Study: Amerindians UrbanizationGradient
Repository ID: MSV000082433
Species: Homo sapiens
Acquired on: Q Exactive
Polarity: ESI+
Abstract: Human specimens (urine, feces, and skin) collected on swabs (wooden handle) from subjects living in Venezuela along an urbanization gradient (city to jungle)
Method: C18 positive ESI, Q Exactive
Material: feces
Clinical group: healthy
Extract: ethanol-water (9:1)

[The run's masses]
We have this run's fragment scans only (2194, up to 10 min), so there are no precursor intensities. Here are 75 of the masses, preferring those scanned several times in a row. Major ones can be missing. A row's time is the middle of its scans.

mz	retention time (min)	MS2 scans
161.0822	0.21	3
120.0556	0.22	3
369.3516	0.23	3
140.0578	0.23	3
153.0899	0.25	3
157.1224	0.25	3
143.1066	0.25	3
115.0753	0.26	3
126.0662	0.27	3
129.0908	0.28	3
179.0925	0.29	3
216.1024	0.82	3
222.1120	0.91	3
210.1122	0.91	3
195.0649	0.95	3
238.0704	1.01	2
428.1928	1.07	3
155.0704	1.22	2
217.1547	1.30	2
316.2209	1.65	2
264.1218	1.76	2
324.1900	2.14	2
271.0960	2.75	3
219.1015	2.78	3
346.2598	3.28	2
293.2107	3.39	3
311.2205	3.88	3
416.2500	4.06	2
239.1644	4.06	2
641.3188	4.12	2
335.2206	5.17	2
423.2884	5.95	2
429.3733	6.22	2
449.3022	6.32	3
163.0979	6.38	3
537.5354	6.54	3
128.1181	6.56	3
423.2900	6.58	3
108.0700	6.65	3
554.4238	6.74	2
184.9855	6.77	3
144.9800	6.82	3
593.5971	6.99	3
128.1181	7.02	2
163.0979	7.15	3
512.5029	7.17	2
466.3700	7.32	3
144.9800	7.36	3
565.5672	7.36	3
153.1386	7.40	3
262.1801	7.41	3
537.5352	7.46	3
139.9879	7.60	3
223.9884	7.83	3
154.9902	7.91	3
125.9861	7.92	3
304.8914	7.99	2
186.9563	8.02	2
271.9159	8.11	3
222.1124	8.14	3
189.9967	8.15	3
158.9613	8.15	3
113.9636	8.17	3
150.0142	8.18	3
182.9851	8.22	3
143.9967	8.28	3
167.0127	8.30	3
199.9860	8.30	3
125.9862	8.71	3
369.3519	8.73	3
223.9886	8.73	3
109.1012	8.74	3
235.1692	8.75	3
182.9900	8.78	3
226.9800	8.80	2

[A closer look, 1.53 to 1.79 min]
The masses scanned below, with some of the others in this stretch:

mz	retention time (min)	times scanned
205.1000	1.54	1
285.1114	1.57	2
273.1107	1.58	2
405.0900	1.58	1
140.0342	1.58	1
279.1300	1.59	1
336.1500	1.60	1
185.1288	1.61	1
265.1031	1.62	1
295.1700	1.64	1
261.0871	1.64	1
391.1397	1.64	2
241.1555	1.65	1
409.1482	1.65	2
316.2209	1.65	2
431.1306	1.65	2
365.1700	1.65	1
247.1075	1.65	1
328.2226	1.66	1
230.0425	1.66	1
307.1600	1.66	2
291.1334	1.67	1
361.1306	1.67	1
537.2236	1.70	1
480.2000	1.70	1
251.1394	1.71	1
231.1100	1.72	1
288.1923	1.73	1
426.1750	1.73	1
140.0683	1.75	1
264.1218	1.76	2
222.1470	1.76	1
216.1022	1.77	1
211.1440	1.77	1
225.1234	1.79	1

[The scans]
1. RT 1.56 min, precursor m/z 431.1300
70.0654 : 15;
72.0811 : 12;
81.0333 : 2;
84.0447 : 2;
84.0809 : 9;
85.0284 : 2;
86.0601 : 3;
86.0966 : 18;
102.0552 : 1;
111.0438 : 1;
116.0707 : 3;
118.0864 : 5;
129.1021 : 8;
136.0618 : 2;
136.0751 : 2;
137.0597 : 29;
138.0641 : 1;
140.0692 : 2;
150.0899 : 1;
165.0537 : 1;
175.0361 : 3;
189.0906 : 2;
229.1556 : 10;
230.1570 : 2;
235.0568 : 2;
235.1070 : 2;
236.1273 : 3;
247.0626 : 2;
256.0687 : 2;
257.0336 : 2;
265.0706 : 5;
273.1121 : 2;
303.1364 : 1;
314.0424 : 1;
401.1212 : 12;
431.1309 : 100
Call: Candidate ion formulas, none certain: C17H23N2O11+, score 0.42. Mass differences fit CH2O to 401.1212. Small ions: 118.0864 C5H12NO2+, 116.0707 C5H10NO2+, 86.0966 C5H12N+, 86.0601 C4H8NO+, 85.0284 C4H5O2+, 84.0809 C5H10N+, 84.0447 C4H6NO+, 72.0811 C4H10N+, 70.0654 C4H8N+. Commonly read as 86.0966 (leucine or isoleucine immonium), 84.0809 (lysine or pipecolate immonium), 70.0654 (proline immonium), though other structures fit.

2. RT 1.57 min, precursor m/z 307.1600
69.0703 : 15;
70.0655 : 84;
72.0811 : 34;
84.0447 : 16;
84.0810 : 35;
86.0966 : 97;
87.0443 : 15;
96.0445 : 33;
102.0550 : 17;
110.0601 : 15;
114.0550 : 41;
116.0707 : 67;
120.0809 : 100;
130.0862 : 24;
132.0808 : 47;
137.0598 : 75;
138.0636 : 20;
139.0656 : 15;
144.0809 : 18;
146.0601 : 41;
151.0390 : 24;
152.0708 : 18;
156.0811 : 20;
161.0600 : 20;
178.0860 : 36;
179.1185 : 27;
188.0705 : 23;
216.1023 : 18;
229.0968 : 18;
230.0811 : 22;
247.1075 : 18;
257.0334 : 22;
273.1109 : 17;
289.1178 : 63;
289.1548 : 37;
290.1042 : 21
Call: Small ions: 156.0811 C11H10N+, 144.0809 C10H10N+, 132.0808 C9H10N+, 120.0809 C8H10N+, 116.0707 C5H10NO2+, 114.0550 C5H8NO2+, 102.0550 C4H8NO2+, 87.0443 C4H7O2+, 86.0966 C5H12N+, 84.0810 C5H10N+, 84.0447 C4H6NO+, 72.0811 C4H10N+, 70.0655 C4H8N+, 69.0703 C5H9+. Commonly read as 120.0809 (phenylalanine immonium), 86.0966 (leucine or isoleucine immonium), 84.0810 (lysine or pipecolate immonium), though other structures fit.

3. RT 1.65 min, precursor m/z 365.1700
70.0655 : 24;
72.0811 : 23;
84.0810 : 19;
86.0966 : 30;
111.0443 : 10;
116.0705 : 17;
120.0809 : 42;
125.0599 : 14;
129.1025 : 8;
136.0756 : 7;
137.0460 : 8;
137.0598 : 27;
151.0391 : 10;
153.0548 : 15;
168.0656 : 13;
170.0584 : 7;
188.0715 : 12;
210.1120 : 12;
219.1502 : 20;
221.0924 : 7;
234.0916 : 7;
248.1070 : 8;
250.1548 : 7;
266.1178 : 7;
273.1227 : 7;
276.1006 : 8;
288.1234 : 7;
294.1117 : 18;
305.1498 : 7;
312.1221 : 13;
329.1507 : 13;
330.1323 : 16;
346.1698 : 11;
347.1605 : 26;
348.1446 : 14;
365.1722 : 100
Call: Best ion formula, uncertain: C18H25N2O6+.
Peaks: 70.0655 C4H8N+; 72.0811 C4H10N+; 84.0810 C5H10N+; 86.0966 C5H12N+; 111.0443 C6H7O2+; 116.0705 C5H10NO2+; 120.0809 C8H10N+; 125.0599 C7H9O2+; 129.1025 C6H13N2O+; 136.0756 C8H10NO+; 137.0598 C8H9O2+; 151.0391 C8H7O3+; 153.0548 C8H9O3+; 168.0656 C8H10NO3+ loss of C10H15NO3; 170.0584 C8H10O4+•; 188.0715 C11H10NO2+ loss of C7H15NO4; 210.1120 C11H16NO3+ loss of C7H9NO3; 219.1502 C13H19N2O+ loss of C5H6O5; 221.0924 C11H13N2O3+ loss of C7H12O3; 234.0916 C16H12NO+; 248.1070 C17H14NO+; 266.1178 C17H16NO2+; 273.1227 C15H17N2O3+ loss of C3H8O3; 276.1006 C18H14NO2+; 288.1234 C16H18NO4+ loss of C2H7NO2; 294.1117 C18H16NO3+; 305.1498 C16H21N2O4+ loss of C2H4O2; 312.1221 C18H18NO4+ loss of 2 H2O + NH3; 329.1507 C18H21N2O4+ loss of 2 H2O; 330.1323 C18H20NO5+ loss of H2O + NH3; 347.1605 C18H23N2O5+ loss of H2O; 348.1446 C18H22NO6+ loss of NH3; 365.1722 C18H25N2O6+ (precursor)

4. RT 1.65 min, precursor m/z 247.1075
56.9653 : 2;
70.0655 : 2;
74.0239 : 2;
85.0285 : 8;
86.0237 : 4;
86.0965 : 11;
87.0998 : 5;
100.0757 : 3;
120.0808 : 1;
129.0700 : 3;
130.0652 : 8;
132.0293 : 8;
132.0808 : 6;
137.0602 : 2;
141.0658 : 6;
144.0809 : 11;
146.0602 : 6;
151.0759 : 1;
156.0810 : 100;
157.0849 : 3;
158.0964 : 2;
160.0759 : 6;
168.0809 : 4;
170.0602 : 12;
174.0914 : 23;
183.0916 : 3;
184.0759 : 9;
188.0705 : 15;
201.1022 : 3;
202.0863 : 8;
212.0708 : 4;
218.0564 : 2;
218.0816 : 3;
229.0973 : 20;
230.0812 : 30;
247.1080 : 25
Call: C13H15N2O3+; most likely C13H14N2O3 as [M+H]+. No structure assigned.
Peaks: 85.0285 C4H5O2+ loss of C9H10N2O; 130.0652 C9H8N+ loss of C4H7NO3; 132.0808 C9H10N+ loss of C4H5NO3; 141.0658 C6H9N2O2+ loss of C7H6O; 144.0809 C10H10N+ loss of C3H5NO3; 146.0602 C9H8NO+ loss of C4H7NO2; 156.0810 C11H10N+ loss of C2H5NO3; 160.0759 C10H10NO+ loss of C3H5NO2; 168.0809 C12H10N+ loss of CH5NO3; 170.0602 C11H8NO+ loss of C2H7NO2; 174.0914 C11H12NO+ loss of C2H3NO2; 184.0759 C12H10NO+ loss of CH5NO2; 188.0705 C11H10NO2+ loss of C2H5NO; 202.0863 C12H12NO2+ loss of CH3NO; 229.0973 C13H13N2O2+ loss of H2O; 230.0812 C13H12NO3+ loss of NH3; 247.1080 C13H15N2O3+ (precursor)
Structure candidates for C13H14N2O3 [M+H]+, most likely first: O=C(O)C1Cc2c([nH]c3ccccc23)C(CO)N1 43%; 2-amino-5-(1H-indol-3-yl)-4-oxopentanoic acid, NC(CC(=O)Cc1c[nH]c2ccccc12)C(=O)O 4%; other 53%

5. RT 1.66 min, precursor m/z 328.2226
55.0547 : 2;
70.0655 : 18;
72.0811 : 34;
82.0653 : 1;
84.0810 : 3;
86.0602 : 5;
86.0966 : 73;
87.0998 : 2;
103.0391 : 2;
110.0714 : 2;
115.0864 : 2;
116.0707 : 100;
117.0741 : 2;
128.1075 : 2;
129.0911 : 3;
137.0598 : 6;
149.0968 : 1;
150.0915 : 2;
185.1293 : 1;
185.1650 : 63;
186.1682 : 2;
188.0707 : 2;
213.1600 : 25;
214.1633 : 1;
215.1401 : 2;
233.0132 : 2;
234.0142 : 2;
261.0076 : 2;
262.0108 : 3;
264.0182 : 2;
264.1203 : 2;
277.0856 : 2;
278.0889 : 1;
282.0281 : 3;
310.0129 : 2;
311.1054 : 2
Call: C16H30N3O4+; most likely C16H29N3O4 as [M+H]+. No structure assigned.
Peaks: 70.0655 C4H8N+; 72.0811 C4H10N+; 86.0602 C4H8NO+; 86.0966 C5H12N+; 116.0707 C5H10NO2+; 137.0598 C8H9O2+ loss of C8H21N3O2; 185.1650 C10H21N2O+ loss of C6H9NO3; 213.1600 C11H21N2O2+ loss of C5H9NO2
Structure candidates for C16H29N3O4 [M+H]+, most likely first: Ile-Val-Pro, CCC(C)C(N)C(=O)NC(C(=O)N1CCCC1C(=O)O)C(C)C 10%; Val-Ile-Pro, CCC(C)C(NC(=O)C(N)C(C)C)C(=O)N1CCCC1C(=O)O 8%; Leu-Val-Pro, CC(C)CC(N)C(=O)NC(C(=O)N1CCCC1C(=O)O)C(C)C 6%; Val-Leu-Pro, CC(C)CC(NC(=O)C(N)C(C)C)C(=O)N1CCCC1C(=O)O 4%; other 72%

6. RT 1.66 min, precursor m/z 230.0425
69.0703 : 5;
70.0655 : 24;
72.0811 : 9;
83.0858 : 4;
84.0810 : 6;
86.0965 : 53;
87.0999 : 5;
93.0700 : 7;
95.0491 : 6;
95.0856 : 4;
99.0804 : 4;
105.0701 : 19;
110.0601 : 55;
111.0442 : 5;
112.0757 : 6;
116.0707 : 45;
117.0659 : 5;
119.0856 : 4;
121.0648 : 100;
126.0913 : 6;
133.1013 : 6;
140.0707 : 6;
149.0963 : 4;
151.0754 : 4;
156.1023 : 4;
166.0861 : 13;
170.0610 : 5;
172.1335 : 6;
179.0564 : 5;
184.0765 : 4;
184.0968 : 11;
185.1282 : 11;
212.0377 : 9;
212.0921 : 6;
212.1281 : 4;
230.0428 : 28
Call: Best ion formula, uncertain: C10H9NNaO4+. This ion alone may not settle the call.
Peaks: 93.0700 C7H9+ loss of C3NNaO4; 95.0491 C6H7O+ loss of C4H2NNaO3; 105.0701 C8H9+ loss of C2NNaO4; 110.0601 C6H8NO+ loss of C4HNaO3; 111.0442 C6H7O2+ loss of C4H2NNaO2; 121.0648 C8H9O+ loss of C2NNaO3; 230.0428 C10H9NNaO4+ (precursor)

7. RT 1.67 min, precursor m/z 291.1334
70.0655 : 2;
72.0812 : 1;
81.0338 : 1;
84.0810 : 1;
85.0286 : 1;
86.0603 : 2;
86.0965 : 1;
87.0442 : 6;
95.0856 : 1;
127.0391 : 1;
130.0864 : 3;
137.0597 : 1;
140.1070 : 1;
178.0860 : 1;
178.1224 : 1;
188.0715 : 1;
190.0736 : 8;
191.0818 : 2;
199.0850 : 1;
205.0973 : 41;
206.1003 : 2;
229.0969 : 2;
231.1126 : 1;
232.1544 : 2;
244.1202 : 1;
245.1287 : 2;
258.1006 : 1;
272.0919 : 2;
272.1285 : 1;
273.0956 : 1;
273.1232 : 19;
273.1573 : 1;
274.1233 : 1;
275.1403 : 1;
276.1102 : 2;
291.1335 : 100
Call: C15H19N2O4+; most likely C15H18N2O4 as [M+H]+. No structure assigned.
Peaks: 70.0655 C4H8N+; 86.0603 C4H8NO+; 87.0442 C4H7O2+; 130.0864 C6H12NO2+ loss of C9H7NO2; 190.0736 C10H10N2O2+•; 191.0818 C10H11N2O2+ loss of C5H8O2; 205.0973 C11H13N2O2+ loss of C4H6O2; 229.0969 C13H13N2O2+ loss of C2H6O2; 273.1232 C15H17N2O3+ loss of H2O; 291.1335 C15H19N2O4+ (precursor)

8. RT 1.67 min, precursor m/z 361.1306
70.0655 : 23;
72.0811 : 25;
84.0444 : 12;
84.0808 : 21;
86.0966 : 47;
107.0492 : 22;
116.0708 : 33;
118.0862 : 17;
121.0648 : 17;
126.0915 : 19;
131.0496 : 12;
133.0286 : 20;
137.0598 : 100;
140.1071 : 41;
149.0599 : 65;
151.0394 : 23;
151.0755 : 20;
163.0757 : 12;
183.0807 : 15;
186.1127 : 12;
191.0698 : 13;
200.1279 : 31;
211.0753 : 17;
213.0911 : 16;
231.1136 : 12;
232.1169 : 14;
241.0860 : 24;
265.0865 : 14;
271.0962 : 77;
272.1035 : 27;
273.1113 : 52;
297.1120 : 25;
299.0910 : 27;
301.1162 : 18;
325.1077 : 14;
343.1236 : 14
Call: Candidate ion formulas, none certain: C18H22N2O4P+, score 0.52. Top candidate: [M+H]+ of C18H21N2O4P. Under C18H22N2O4P+: fragment formulas: 272.1035 C12H19NO4P+, 183.0807 C13H11O+, 140.1071 C8H14NO+, 131.0496 C9H7O+, 126.0915 C7H12NO+, 121.0648 C8H9O+, 107.0492 C7H7O+, 86.0966 C5H12N+, 84.0808 C5H10N+, 84.0444 C4H6NO+, 72.0811 C4H10N+, 70.0655 C4H8N+.

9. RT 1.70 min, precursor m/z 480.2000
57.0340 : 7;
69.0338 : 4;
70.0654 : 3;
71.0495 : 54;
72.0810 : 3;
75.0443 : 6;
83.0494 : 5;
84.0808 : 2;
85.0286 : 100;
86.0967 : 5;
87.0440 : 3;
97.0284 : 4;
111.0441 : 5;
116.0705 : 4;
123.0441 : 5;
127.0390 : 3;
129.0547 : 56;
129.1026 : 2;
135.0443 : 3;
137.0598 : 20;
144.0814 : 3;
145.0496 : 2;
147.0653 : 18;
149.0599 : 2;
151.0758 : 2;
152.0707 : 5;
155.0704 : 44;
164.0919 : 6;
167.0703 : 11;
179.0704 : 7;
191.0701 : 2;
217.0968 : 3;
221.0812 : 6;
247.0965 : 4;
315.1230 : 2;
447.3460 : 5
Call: Candidate ion formulas, none certain: C27H30NO7+, score 0.16. Small ions: 85.0286 C4H5O2+, 75.0443 C3H7O2+, 71.0495 C4H7O+, 57.0340 C3H5O+.

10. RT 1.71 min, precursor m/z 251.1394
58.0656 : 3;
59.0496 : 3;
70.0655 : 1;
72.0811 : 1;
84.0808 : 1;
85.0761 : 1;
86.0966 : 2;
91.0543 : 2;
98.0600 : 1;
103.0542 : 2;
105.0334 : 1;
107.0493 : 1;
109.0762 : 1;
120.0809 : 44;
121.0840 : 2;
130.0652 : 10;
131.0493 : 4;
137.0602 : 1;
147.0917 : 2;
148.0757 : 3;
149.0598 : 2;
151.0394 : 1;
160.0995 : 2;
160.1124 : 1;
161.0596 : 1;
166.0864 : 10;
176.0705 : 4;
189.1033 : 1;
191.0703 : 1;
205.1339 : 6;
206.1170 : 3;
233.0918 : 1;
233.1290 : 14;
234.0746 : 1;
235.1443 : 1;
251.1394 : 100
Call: C13H19N2O3+; most likely C13H18N2O3 as [M+H]+. No structure assigned.
Peaks: 58.0656 C3H8N+ loss of C10H11NO3; 59.0496 C3H7O+ loss of C10H12N2O2; 86.0966 C5H12N+ loss of C8H7NO3; 103.0542 C8H7+ loss of C5H12N2O3; 120.0809 C8H10N+ loss of C5H9NO3; 130.0652 C9H8N+ loss of C4H11NO3; 131.0493 C9H7O+ loss of C4H12N2O2; 147.0917 C9H11N2+ loss of C4H8O3; 148.0757 C9H10NO+ loss of C4H9NO2; 149.0598 C9H9O2+ loss of C4H10N2O; 166.0864 C9H12NO2+ loss of C4H7NO; 176.0705 C10H10NO2+ loss of C3H9NO; 205.1339 C12H17N2O+ loss of CH2O2; 206.1170 C12H16NO2+ loss of CH3NO; 233.1290 C13H17N2O2+ loss of H2O; 251.1394 C13H19N2O3+ (precursor)
Structure candidates for C13H18N2O3 [M+H]+, most likely first: 2-[[(2S)-2-aminobutanoyl]amino]-3-phenylpropanoic acid, CCC(N)C(=O)NC(Cc1ccccc1)C(=O)O 18%; other 82%

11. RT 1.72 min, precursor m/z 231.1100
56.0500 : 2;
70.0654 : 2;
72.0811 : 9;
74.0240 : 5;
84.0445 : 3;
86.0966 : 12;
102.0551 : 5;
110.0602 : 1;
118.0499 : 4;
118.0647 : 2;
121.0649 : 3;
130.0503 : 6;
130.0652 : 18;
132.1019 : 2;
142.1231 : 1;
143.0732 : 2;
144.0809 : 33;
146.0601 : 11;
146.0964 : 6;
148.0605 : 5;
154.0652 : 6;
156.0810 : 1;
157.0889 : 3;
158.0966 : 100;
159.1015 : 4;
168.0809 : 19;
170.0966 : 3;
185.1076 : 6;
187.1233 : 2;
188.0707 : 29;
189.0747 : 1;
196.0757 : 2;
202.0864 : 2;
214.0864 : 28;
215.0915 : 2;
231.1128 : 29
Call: Small ions: 146.0964 C10H12N+, 130.0503 C5H8NO3+, 102.0551 C4H8NO2+, 86.0966 C5H12N+, 74.0240 C2H4NO2+, 72.0811 C4H10N+.

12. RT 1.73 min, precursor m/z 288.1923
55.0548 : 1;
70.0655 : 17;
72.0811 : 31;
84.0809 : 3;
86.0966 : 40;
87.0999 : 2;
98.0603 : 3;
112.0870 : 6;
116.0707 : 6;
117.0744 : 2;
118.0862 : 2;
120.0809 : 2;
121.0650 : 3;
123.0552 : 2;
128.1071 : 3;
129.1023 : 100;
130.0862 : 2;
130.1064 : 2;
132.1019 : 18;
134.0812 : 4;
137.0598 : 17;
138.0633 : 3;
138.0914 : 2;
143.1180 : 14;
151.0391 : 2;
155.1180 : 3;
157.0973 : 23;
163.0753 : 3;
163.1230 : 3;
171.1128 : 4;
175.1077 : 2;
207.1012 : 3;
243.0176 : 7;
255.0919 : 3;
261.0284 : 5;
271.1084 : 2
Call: C13H26N3O4+; most likely C13H25N3O4 as [M+H]+. No structure assigned.
Peaks: 70.0655 C4H8N+; 72.0811 C4H10N+; 86.0966 C5H12N+; 112.0870 C5H10N3+ loss of C8H16O4; 116.0707 C5H10NO2+ loss of C8H16N2O2; 129.1023 C6H13N2O+ loss of C7H13NO3; 132.1019 C6H14NO2+ loss of C7H12N2O2; 134.0812 C5H12NO3+ loss of C8H14N2O; 137.0598 C8H9O2+; 143.1180 C7H15N2O+ loss of C6H11NO3; 157.0973 C7H13N2O2+ loss of C6H13NO2
Structure candidates for C13H25N3O4 [M+H]+, most likely first: Gly-Val-Leu, CC(C)CC(NC(=O)C(NC(=O)CN)C(C)C)C(=O)O 32%; Gly-Val-Ile, CCC(C)C(NC(=O)C(NC(=O)CN)C(C)C)C(=O)O 7%; other 61%

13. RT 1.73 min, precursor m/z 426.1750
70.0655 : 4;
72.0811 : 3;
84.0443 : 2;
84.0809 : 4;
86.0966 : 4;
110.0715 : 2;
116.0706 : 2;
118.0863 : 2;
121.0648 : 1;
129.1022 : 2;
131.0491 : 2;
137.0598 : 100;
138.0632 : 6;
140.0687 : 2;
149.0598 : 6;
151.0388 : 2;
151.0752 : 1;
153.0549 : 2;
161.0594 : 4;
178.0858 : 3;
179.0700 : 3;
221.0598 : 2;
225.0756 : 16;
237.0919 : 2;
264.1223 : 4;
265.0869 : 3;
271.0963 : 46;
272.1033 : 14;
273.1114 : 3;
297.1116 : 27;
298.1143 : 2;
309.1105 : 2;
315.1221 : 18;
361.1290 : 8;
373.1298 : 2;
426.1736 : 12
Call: Best ion formula, uncertain: C20H28NO9+.
Peaks: 137.0598 C8H9O2+; 149.0598 C9H9O2+; 161.0594 C10H9O2+; 225.0756 C11H13O5+; 272.1033 C16H16O4+•; 297.1116 C18H17O4+; 315.1221 C18H19O5+; 361.1290 C19H21O7+; 426.1736 C20H28NO9+ (precursor)

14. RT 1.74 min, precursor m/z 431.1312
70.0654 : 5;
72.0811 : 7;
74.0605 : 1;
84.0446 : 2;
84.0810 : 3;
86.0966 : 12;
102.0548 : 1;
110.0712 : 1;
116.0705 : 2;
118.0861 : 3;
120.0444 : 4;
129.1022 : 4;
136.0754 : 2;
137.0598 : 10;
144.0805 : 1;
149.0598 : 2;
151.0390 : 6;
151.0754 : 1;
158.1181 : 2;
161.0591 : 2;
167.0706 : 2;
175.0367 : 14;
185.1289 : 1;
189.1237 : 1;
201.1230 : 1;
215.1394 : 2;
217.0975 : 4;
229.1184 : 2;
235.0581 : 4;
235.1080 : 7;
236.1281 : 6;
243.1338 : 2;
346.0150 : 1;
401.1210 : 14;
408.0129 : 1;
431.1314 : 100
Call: Mass differences fit CH2O to 401.1210. Small ions: 158.1181 C8H16NO2+, 144.0805 C10H10N+, 118.0861 C5H12NO2+, 116.0705 C5H10NO2+, 102.0548 C4H8NO2+, 86.0966 C5H12N+, 84.0810 C5H10N+, 84.0446 C4H6NO+, 72.0811 C4H10N+, 70.0654 C4H8N+. Commonly read as 86.0966 (leucine or isoleucine immonium), 84.0810 (lysine or pipecolate immonium), 70.0654 (proline immonium), though other structures fit.

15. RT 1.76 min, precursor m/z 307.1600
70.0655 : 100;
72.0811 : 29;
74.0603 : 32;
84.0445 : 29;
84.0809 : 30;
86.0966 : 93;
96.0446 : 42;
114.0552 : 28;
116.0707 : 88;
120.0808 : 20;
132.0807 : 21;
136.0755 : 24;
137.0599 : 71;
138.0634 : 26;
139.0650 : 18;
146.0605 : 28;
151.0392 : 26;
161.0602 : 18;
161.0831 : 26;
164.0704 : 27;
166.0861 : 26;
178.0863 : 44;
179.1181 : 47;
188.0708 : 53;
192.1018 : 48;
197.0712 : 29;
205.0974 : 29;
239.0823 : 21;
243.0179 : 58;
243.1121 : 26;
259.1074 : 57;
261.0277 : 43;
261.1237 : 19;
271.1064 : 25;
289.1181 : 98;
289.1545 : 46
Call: Small ions: 132.0807 C9H10N+, 120.0808 C8H10N+, 116.0707 C5H10NO2+, 114.0552 C5H8NO2+, 86.0966 C5H12N+, 84.0809 C5H10N+, 84.0445 C4H6NO+, 74.0603 C3H8NO+, 72.0811 C4H10N+, 70.0655 C4H8N+. Commonly read as 120.0808 (phenylalanine immonium), 86.0966 (leucine or isoleucine immonium), 84.0809 (lysine or pipecolate immonium), though other structures fit.

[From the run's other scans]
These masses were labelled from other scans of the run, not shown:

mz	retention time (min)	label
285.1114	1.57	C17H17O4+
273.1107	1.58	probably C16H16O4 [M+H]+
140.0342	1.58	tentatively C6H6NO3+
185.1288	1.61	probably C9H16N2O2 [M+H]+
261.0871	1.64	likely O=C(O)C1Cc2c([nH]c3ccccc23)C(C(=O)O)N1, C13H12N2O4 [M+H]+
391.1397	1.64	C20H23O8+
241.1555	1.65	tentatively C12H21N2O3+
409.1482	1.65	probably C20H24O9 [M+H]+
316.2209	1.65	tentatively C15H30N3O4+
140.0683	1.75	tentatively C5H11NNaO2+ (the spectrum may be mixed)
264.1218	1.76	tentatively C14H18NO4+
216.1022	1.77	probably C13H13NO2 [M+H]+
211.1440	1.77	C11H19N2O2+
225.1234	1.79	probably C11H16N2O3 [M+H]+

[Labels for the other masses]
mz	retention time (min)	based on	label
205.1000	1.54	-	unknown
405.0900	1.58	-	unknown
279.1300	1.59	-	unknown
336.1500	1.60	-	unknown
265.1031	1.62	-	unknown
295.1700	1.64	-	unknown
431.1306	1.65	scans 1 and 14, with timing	probably [M+Na]+ of the molecule that gives 409.1482 (C20H24O9)
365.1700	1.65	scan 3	tentatively C18H25N2O6+
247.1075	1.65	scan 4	probably C13H14N2O3 [M+H]+
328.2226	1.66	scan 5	probably C16H29N3O4 [M+H]+
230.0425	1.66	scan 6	tentatively C10H9NNaO4+
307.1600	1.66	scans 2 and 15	unknown
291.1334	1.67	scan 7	probably C15H18N2O4 [M+H]+
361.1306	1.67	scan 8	unknown
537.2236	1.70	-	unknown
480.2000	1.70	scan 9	unknown
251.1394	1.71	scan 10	probably C13H18N2O3 [M+H]+
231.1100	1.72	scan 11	unknown
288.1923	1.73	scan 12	probably C13H25N3O4 [M+H]+
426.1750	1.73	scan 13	tentatively C20H28NO9+
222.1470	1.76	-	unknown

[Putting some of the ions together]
- At 1.65 min, 2 masses probably come from one molecule, C20H24O9: 409.1482 [M+H]+ and 431.1306 [M+Na]+.